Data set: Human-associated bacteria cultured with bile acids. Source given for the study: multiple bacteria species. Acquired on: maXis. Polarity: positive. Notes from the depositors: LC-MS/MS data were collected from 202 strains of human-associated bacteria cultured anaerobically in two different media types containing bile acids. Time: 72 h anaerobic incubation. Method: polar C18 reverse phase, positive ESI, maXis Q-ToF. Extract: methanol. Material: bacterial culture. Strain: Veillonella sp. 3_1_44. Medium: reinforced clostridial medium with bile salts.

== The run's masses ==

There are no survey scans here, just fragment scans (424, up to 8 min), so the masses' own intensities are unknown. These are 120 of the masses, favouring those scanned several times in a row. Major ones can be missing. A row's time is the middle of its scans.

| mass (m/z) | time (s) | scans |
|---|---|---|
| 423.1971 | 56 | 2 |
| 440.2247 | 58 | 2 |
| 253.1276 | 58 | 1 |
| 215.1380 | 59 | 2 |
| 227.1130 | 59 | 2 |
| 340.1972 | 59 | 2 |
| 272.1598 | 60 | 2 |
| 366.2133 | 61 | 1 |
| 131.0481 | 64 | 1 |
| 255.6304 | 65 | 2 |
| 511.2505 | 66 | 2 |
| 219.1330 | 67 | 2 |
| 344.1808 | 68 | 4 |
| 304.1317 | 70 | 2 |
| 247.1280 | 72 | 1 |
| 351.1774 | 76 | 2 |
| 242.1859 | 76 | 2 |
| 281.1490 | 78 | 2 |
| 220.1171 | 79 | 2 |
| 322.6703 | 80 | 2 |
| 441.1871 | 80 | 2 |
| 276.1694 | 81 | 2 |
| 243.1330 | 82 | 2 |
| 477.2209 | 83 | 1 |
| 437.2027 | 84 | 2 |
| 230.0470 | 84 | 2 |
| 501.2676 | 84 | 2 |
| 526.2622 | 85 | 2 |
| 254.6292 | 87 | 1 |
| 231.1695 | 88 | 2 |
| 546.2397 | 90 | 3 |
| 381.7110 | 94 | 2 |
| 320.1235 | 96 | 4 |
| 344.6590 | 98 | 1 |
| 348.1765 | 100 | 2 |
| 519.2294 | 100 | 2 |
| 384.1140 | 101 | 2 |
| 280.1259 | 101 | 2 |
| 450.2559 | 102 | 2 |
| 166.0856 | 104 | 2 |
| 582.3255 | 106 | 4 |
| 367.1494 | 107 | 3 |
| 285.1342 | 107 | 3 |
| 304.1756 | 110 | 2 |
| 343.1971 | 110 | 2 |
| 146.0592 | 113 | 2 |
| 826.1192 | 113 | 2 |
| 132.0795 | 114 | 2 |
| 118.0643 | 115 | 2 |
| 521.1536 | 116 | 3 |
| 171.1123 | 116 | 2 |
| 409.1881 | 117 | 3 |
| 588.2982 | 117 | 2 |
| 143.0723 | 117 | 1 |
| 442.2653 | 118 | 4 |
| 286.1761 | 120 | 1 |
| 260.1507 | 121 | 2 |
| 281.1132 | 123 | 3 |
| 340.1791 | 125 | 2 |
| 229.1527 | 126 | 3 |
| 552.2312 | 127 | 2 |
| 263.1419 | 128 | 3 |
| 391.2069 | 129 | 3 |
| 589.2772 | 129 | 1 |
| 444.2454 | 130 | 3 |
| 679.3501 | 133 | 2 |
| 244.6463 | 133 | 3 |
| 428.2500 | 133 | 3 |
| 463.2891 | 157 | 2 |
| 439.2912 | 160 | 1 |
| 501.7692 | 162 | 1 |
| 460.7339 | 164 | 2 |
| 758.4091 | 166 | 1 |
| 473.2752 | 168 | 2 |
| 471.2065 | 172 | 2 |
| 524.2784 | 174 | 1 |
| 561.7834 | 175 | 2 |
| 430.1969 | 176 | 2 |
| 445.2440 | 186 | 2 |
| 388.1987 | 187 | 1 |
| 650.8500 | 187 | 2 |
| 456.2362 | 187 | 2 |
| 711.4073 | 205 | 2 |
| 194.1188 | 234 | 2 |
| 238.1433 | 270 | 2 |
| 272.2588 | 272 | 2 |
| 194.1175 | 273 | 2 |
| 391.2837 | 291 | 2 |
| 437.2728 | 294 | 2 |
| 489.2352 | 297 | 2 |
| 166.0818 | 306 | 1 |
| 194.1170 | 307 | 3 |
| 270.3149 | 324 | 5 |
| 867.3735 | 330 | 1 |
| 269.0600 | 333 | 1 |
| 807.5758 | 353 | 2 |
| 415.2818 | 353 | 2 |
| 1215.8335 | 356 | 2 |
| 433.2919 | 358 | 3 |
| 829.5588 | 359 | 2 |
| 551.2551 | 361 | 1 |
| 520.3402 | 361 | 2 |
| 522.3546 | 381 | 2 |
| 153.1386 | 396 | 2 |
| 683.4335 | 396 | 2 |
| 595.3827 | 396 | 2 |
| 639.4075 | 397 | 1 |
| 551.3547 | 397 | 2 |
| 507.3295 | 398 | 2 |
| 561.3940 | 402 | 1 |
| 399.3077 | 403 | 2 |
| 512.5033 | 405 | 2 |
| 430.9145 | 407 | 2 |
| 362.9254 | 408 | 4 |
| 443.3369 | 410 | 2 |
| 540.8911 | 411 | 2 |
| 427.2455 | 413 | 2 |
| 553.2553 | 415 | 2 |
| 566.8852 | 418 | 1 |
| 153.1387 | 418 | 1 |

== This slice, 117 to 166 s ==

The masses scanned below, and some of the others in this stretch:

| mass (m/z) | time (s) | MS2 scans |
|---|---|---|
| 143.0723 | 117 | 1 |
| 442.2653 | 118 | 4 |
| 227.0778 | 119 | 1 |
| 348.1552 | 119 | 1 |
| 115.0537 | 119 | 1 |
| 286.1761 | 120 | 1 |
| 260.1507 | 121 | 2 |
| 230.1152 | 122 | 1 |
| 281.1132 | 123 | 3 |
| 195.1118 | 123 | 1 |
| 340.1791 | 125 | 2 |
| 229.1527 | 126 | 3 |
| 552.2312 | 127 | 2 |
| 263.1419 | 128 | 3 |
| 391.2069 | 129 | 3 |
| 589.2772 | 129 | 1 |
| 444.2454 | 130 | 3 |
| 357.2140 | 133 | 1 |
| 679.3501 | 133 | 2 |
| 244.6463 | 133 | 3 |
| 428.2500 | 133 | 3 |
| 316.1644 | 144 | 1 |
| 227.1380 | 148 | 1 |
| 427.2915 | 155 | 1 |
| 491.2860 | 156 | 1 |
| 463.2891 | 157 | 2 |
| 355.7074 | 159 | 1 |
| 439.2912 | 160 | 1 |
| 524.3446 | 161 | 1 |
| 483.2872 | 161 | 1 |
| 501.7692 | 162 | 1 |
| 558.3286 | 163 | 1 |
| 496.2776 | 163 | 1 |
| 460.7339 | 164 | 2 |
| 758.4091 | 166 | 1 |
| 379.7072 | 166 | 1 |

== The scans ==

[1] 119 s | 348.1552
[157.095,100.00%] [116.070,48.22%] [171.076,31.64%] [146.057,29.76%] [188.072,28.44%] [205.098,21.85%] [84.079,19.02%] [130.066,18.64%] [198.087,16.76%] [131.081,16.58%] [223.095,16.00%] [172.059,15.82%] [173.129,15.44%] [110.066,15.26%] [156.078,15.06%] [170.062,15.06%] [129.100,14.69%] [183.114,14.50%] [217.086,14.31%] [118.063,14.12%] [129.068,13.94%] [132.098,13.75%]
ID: Best ion formula, uncertain: C17H22N3O5+. Estimated probability 0.53.
Peaks: 116.070 = C5H10NO2+ | 130.066 = C9H8N+ | 131.081 = C5H11N2O2+ | 146.057 = C4H8N3O3+ | 171.076 = C7H11N2O3+ (C10H11NO2 lost) | 173.129 = C8H17N2O2+ (C9H5NO3 lost) | 188.072 = C11H10NO2+ (C6H12N2O3 lost) | 198.087 = C8H12N3O3+ (C9H10O2 lost) | 205.098 = C11H13N2O2+ (C6H9NO3 lost) | 217.086 = C13H13O3+ (C4H9N3O2 lost) | 223.095 = C10H13N3O3+•
Candidates for C17H21N3O5 [M+H]+, with the chance of each: 0.06 CC(C)C(C(=O)NO)C(=O)NC(Cc1c[nH]c2ccccc12)C(=O)O | 0.04 NC(CCCC(=O)NC(Cc1c[nH]c2ccccc12)C(=O)O)C(=O)O (in silico) | 0.90 something else

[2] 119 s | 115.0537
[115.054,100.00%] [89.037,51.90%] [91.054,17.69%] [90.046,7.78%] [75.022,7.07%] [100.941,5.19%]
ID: Best ion formula, uncertain: C9H7+. A better scan would help confirm this.

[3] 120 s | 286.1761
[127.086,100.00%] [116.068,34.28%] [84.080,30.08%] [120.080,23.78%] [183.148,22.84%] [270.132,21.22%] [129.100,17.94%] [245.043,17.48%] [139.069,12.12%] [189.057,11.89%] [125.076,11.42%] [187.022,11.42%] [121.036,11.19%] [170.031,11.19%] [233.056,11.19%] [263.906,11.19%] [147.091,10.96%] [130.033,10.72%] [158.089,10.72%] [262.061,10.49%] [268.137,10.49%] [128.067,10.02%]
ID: Composition C13H24N3O4+; not identified further. A better scan would help confirm this.

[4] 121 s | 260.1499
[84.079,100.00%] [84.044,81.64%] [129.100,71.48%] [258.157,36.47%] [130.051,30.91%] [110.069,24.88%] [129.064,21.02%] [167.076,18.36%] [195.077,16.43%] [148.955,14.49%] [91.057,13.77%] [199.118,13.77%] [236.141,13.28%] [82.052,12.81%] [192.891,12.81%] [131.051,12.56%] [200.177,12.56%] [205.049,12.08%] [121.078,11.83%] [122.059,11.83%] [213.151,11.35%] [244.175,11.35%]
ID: Small ions: 84.044 C4H6NO+. Possible markers: 84.044 (glutamate or glutamine fragment).

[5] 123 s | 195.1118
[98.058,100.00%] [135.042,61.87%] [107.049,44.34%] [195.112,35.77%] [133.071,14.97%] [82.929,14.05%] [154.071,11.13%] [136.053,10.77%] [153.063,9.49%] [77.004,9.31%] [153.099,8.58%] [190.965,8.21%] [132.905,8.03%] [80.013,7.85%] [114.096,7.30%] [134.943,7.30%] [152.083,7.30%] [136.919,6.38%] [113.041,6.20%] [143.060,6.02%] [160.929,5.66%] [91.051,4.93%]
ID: Composition C10H15N2O2+; not identified further. A better scan would help confirm this. Much of the strong signal is not assigned to this ion.

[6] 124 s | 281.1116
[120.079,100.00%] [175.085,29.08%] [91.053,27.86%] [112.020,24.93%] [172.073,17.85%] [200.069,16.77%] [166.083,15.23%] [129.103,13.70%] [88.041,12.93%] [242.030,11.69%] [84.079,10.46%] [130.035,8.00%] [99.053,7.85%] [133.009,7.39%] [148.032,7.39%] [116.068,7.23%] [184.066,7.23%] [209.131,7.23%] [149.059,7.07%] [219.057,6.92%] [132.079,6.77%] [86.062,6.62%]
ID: Composition C13H17N2O5+; not identified further. A better scan would help confirm this.

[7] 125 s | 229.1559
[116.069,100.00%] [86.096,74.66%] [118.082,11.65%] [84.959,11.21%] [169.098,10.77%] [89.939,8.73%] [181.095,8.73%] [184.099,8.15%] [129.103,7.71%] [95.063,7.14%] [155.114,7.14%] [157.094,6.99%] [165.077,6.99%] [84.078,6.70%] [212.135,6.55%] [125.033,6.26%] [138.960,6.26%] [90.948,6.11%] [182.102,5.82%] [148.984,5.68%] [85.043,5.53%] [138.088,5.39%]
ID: Composition C11H21N2O3+; not identified further. A better scan would help confirm this. Much of the strong signal is not assigned to this ion.

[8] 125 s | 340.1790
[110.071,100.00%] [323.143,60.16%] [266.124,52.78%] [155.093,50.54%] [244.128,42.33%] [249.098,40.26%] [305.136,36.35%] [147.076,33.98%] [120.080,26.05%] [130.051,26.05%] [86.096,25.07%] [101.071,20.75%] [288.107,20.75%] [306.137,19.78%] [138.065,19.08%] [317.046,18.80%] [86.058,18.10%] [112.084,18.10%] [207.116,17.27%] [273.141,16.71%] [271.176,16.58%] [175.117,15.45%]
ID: Best ion formula, uncertain: C18H22N5O2+. A better scan would help confirm this.

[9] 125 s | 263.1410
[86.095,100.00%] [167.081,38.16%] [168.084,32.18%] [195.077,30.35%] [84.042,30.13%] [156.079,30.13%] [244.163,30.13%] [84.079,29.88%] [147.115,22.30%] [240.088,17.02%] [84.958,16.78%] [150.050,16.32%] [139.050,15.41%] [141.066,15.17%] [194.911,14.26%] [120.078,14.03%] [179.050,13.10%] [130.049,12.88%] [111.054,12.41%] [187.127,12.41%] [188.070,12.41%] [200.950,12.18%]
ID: Composition C11H23N2O3S+; not identified further. A better scan would help confirm this.

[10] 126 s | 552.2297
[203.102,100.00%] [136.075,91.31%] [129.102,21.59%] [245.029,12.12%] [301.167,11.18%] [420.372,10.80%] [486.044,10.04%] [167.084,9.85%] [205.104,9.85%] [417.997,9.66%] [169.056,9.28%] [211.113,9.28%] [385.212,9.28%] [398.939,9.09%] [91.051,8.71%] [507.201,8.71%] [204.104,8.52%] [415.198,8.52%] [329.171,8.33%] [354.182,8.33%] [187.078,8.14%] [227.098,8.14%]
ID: Best ion formula, uncertain: C24H34N5O10+. Estimated probability 0.54.
Peaks: 91.051 = C2H7N2O2+ | 129.102 = C6H13N2O+ | 136.075 = C8H10NO+ | 203.102 = C8H15N2O4+ | 227.098 = C5H15N4O6+ | 329.171 = C15H25N2O6+ | 354.182 = C20H24N3O3+ (C4H10N2O7 lost) | 385.212 = C22H29N2O4+ (C2H5N3O6 lost)

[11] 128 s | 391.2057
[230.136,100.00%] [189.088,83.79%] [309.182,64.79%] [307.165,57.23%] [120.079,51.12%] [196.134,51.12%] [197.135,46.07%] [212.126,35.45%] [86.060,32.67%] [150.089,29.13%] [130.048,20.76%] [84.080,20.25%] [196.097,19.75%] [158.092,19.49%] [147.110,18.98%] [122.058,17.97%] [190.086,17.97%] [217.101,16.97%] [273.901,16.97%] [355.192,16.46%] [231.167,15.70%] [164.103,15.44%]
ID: Best ion formula, uncertain: C17H31N2O8+. A better scan would help confirm this.

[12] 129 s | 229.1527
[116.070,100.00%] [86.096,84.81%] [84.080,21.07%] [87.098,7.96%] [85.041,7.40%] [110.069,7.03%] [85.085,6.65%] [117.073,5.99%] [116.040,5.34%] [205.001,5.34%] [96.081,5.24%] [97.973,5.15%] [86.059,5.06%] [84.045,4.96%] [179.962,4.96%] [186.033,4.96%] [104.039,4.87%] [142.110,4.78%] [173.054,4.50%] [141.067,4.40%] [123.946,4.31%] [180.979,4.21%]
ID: Small ions: 116.070 C5H10NO2+, 96.081 C6H10N+, 86.096 C5H12N+, 84.080 C5H10N+. Possible markers: 86.096 (leucine or isoleucine immonium), 84.080 (lysine or pipecolate immonium).

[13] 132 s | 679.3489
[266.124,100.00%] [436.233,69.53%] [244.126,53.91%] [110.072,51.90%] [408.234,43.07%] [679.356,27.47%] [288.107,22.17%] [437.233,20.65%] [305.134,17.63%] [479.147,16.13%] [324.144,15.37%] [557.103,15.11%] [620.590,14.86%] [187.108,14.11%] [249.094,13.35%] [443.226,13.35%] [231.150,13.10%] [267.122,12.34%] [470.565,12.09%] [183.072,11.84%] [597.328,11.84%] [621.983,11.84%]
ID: Best ion formula, uncertain: C29H47N10O9+. A better scan would help confirm this. Estimated probability 0.75.
Peaks: 110.072 = C5H8N3+ | 187.108 = C8H15N2O3+ | 231.150 = C14H19N2O+ | 267.122 = C14H19O5+ | 597.328 = C28H41N10O5+ | 679.356 = C29H47N10O9+ (precursor)
Candidates for C29H46N10O9 [M+H]+, with the chance of each: 0.25 CC(C)CC(NC(=O)CNC(=O)C(CCC(N)=O)NC(=O)C(N)Cc1cnc[nH]1)C(=O)N1CCCC1C(=O)NC(CCC(N)=O)C(=O)O | 0.06 CC(NC(=O)C(NC(=O)C(Cc1cnc[nH]1)NC(=O)C(N)CCC(N)=O)C(C)C)C(=O)N1CCCC1C(=O)NC(CCC(N)=O)C(=O)O (in silico) | 0.69 something else

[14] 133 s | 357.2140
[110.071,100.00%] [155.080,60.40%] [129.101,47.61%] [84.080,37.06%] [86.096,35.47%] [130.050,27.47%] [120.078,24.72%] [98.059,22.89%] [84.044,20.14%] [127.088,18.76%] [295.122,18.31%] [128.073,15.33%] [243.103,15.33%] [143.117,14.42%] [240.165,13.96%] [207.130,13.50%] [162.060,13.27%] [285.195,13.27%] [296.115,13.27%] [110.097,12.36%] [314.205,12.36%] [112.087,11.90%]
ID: C16H29N4O5+; most likely C16H28N4O5 as [M+H]+. No structure assigned. A better scan would help confirm this. Estimated probability 0.72.
Peaks: 84.044 = C4H6NO+ | 84.080 = C5H10N+ | 86.096 = C5H12N+ | 98.059 = C5H8NO+ | 110.071 = C5H8N3+ | 110.097 = C7H12N+ | 112.087 = C5H10N3+ | 129.101 = C6H13N2O+ | 130.050 = C5H8NO3+

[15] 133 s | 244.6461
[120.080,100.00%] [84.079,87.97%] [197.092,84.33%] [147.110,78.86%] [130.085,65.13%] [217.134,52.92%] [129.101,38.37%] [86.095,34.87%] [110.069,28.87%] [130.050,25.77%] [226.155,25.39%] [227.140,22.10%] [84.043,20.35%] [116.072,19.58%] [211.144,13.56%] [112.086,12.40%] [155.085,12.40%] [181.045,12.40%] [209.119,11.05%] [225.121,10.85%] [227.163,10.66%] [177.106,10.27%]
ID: No confident match or formula.

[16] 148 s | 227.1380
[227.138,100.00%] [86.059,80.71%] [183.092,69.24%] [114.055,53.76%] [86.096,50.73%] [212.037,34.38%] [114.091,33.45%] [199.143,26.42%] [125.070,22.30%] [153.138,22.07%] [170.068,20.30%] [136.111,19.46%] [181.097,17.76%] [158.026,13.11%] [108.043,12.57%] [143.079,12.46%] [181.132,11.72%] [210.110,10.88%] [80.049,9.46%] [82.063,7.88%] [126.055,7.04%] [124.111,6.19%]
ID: Composition C11H19N2O3+; not identified further. A better scan would help confirm this.

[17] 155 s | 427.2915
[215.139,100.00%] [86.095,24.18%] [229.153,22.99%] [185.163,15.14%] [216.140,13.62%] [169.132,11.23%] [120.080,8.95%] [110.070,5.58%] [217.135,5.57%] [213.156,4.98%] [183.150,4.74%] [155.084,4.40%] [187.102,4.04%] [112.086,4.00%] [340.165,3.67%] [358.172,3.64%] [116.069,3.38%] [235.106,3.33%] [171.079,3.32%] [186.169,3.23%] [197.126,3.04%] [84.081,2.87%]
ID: C21H39N4O5+; most likely C21H38N4O5 as [M+H]+. No structure assigned. A better scan would help confirm this. Estimated probability 0.85.
Peaks: 120.080 = C8H10N+ | 183.150 = C10H19N2O+ | 215.139 = C10H19N2O3+ | 217.135 = C13H17N2O+ | 229.153 = C11H21N2O3+ (C10H18N2O2 lost)
Candidates for C21H38N4O5 [M+H]+, with the chance of each: 0.05 CCC(C)C(NC(=O)C(N)C(C)C)C(=O)N1CCCC1C(=O)NC(C(=O)O)C(C)C (in silico) | 0.05 CC(C)CC(NC(=O)C(N)C(C)C)C(=O)N1CCCC1C(=O)NC(C(=O)O)C(C)C | 0.90 something else

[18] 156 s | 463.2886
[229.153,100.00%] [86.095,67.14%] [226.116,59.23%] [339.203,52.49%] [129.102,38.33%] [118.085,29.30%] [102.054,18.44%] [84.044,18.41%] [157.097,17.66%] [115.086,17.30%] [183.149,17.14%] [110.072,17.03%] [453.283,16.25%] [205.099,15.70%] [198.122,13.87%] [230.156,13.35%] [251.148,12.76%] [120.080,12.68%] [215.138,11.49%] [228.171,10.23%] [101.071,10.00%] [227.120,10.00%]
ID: Small ions: 120.080 C8H10N+, 118.085 C5H12NO2+, 115.086 C5H11N2O+, 101.071 C4H9N2O+, 84.044 C4H6NO+. Possible markers: 84.044 (glutamate or glutamine fragment).

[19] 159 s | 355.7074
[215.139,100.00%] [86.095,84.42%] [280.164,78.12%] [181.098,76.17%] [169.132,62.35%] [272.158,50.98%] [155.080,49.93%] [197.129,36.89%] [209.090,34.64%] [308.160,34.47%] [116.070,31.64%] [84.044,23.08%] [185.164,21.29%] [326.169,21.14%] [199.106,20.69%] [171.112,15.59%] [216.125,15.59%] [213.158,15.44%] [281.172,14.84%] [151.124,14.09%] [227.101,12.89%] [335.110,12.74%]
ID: Small ions: 151.124 C9H15N2+, 116.070 C5H10NO2+, 84.044 C4H6NO+. Possible markers: 84.044 (glutamate or glutamine fragment).

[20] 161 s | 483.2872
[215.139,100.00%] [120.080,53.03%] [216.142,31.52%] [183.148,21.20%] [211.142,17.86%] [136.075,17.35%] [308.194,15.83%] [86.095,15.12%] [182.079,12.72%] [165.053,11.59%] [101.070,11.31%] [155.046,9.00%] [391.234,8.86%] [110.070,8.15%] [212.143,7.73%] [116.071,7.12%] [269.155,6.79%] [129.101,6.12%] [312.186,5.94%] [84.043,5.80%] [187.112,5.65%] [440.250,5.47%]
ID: Small ions: 116.071 C5H10NO2+, 101.070 C4H9N2O+.

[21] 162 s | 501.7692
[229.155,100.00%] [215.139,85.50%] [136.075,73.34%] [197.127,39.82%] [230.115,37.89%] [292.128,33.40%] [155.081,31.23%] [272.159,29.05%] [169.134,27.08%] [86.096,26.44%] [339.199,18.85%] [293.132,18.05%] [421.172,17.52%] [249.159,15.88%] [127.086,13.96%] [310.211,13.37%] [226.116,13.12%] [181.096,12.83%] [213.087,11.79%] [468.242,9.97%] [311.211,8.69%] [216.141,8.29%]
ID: Small ions: 169.134 C9H17N2O+, 86.096 C5H12N+. Possible markers: 86.096 (leucine or isoleucine immonium).

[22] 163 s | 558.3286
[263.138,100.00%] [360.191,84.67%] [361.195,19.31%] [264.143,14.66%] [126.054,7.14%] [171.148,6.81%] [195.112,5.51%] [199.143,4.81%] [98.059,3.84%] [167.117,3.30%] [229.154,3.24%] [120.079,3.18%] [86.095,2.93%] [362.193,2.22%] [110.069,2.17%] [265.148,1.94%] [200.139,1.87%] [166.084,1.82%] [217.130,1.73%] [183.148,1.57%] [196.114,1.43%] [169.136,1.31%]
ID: [M+H]+ of C29H43N5O6; probably CC(C)C(N)C(=O)NC(C(=O)N1CCCC1C(=O)N1CCCC1C(=O)NC(Cc1ccccc1)C(=O)O)C(C)C or a near isomer. Estimated probability 0.78.
Peaks: 263.138 = C14H19N2O3+ | 360.191 = C19H26N3O4+ (C10H18N2O2 lost)

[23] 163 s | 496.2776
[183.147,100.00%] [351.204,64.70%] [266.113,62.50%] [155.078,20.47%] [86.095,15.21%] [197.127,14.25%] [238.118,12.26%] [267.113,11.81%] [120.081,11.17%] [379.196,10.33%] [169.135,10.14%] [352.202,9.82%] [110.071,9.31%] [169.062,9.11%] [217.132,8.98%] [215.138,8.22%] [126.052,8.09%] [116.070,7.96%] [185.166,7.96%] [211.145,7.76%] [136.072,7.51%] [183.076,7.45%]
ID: C23H38N5O7+; most likely C23H37N5O7 as [M+H]+. No structure assigned. A better scan would help confirm this. Estimated probability 0.72.
Peaks: 110.071 = C5H8N3+ | 116.070 = C5H10NO2+ | 120.081 = C8H10N+ | 136.072 = C3H10N3O3+ | 183.076 = C8H11N2O3+ | 211.145 = C11H19N2O2+ | 238.118 = C11H16N3O3+ | 266.113 = C12H16N3O4+ | 267.113 = C16H15N2O2+ | 352.202 = C21H26N3O2+ | 379.196 = C18H27N4O5+ (C5H11NO2 lost)

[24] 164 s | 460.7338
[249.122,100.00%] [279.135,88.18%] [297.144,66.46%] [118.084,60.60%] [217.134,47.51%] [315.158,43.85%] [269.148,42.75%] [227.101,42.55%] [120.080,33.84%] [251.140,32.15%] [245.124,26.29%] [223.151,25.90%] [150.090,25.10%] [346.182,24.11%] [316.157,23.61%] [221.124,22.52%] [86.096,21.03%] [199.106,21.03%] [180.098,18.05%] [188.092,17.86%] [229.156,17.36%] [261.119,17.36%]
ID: Small ions: 120.080 C8H10N+, 86.096 C5H12N+. Possible markers: 120.080 (phenylalanine immonium), 86.096 (leucine or isoleucine immonium).

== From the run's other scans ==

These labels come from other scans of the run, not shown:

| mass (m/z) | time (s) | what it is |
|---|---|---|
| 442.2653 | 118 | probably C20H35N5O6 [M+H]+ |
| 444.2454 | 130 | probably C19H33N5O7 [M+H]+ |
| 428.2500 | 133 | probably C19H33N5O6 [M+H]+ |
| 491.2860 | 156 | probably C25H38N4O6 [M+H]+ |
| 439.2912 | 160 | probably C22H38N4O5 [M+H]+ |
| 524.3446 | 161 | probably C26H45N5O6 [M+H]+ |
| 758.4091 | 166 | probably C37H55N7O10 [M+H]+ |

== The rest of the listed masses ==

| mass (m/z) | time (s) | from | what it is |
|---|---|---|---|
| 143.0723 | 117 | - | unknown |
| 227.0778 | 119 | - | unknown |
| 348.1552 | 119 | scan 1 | tentatively C17H22N3O5+ |
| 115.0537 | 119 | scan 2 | tentatively C9H7+ |
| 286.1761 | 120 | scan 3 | probably C13H24N3O4+ |
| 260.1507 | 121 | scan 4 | unknown |
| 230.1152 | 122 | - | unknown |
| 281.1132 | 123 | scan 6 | probably C13H17N2O5+ |
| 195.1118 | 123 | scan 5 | probably C10H15N2O2+ (the spectrum may be mixed) |
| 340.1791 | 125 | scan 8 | tentatively C18H22N5O2+ |
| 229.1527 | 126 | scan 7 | probably C11H21N2O3+ (the spectrum may be mixed) |
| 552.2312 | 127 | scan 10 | tentatively C24H34N5O10+ |
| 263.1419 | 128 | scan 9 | probably C11H23N2O3S+ |
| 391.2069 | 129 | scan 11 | tentatively C17H31N2O8+ |
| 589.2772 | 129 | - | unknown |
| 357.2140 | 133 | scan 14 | probably C16H28N4O5 [M+H]+ |
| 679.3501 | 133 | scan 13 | tentatively C29H47N10O9+ |
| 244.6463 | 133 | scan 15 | unknown |
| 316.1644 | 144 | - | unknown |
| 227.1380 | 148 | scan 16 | probably C11H19N2O3+ |
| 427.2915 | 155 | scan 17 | probably C21H38N4O5 [M+H]+ |
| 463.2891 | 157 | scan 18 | unknown |
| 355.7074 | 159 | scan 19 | unknown |
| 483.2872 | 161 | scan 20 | unknown |
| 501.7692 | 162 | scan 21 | unknown |
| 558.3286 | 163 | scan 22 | likely CC(C)C(N)C(=O)NC(C(=O)N1CCCC1C(=O)N1CCCC1C(=O)NC(Cc1ccccc1)C(=O)O)C(C)C or an isomer, C29H43N5O6 [M+H]+ |
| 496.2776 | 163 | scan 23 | probably C23H37N5O7 [M+H]+ |
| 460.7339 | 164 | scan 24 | unknown |
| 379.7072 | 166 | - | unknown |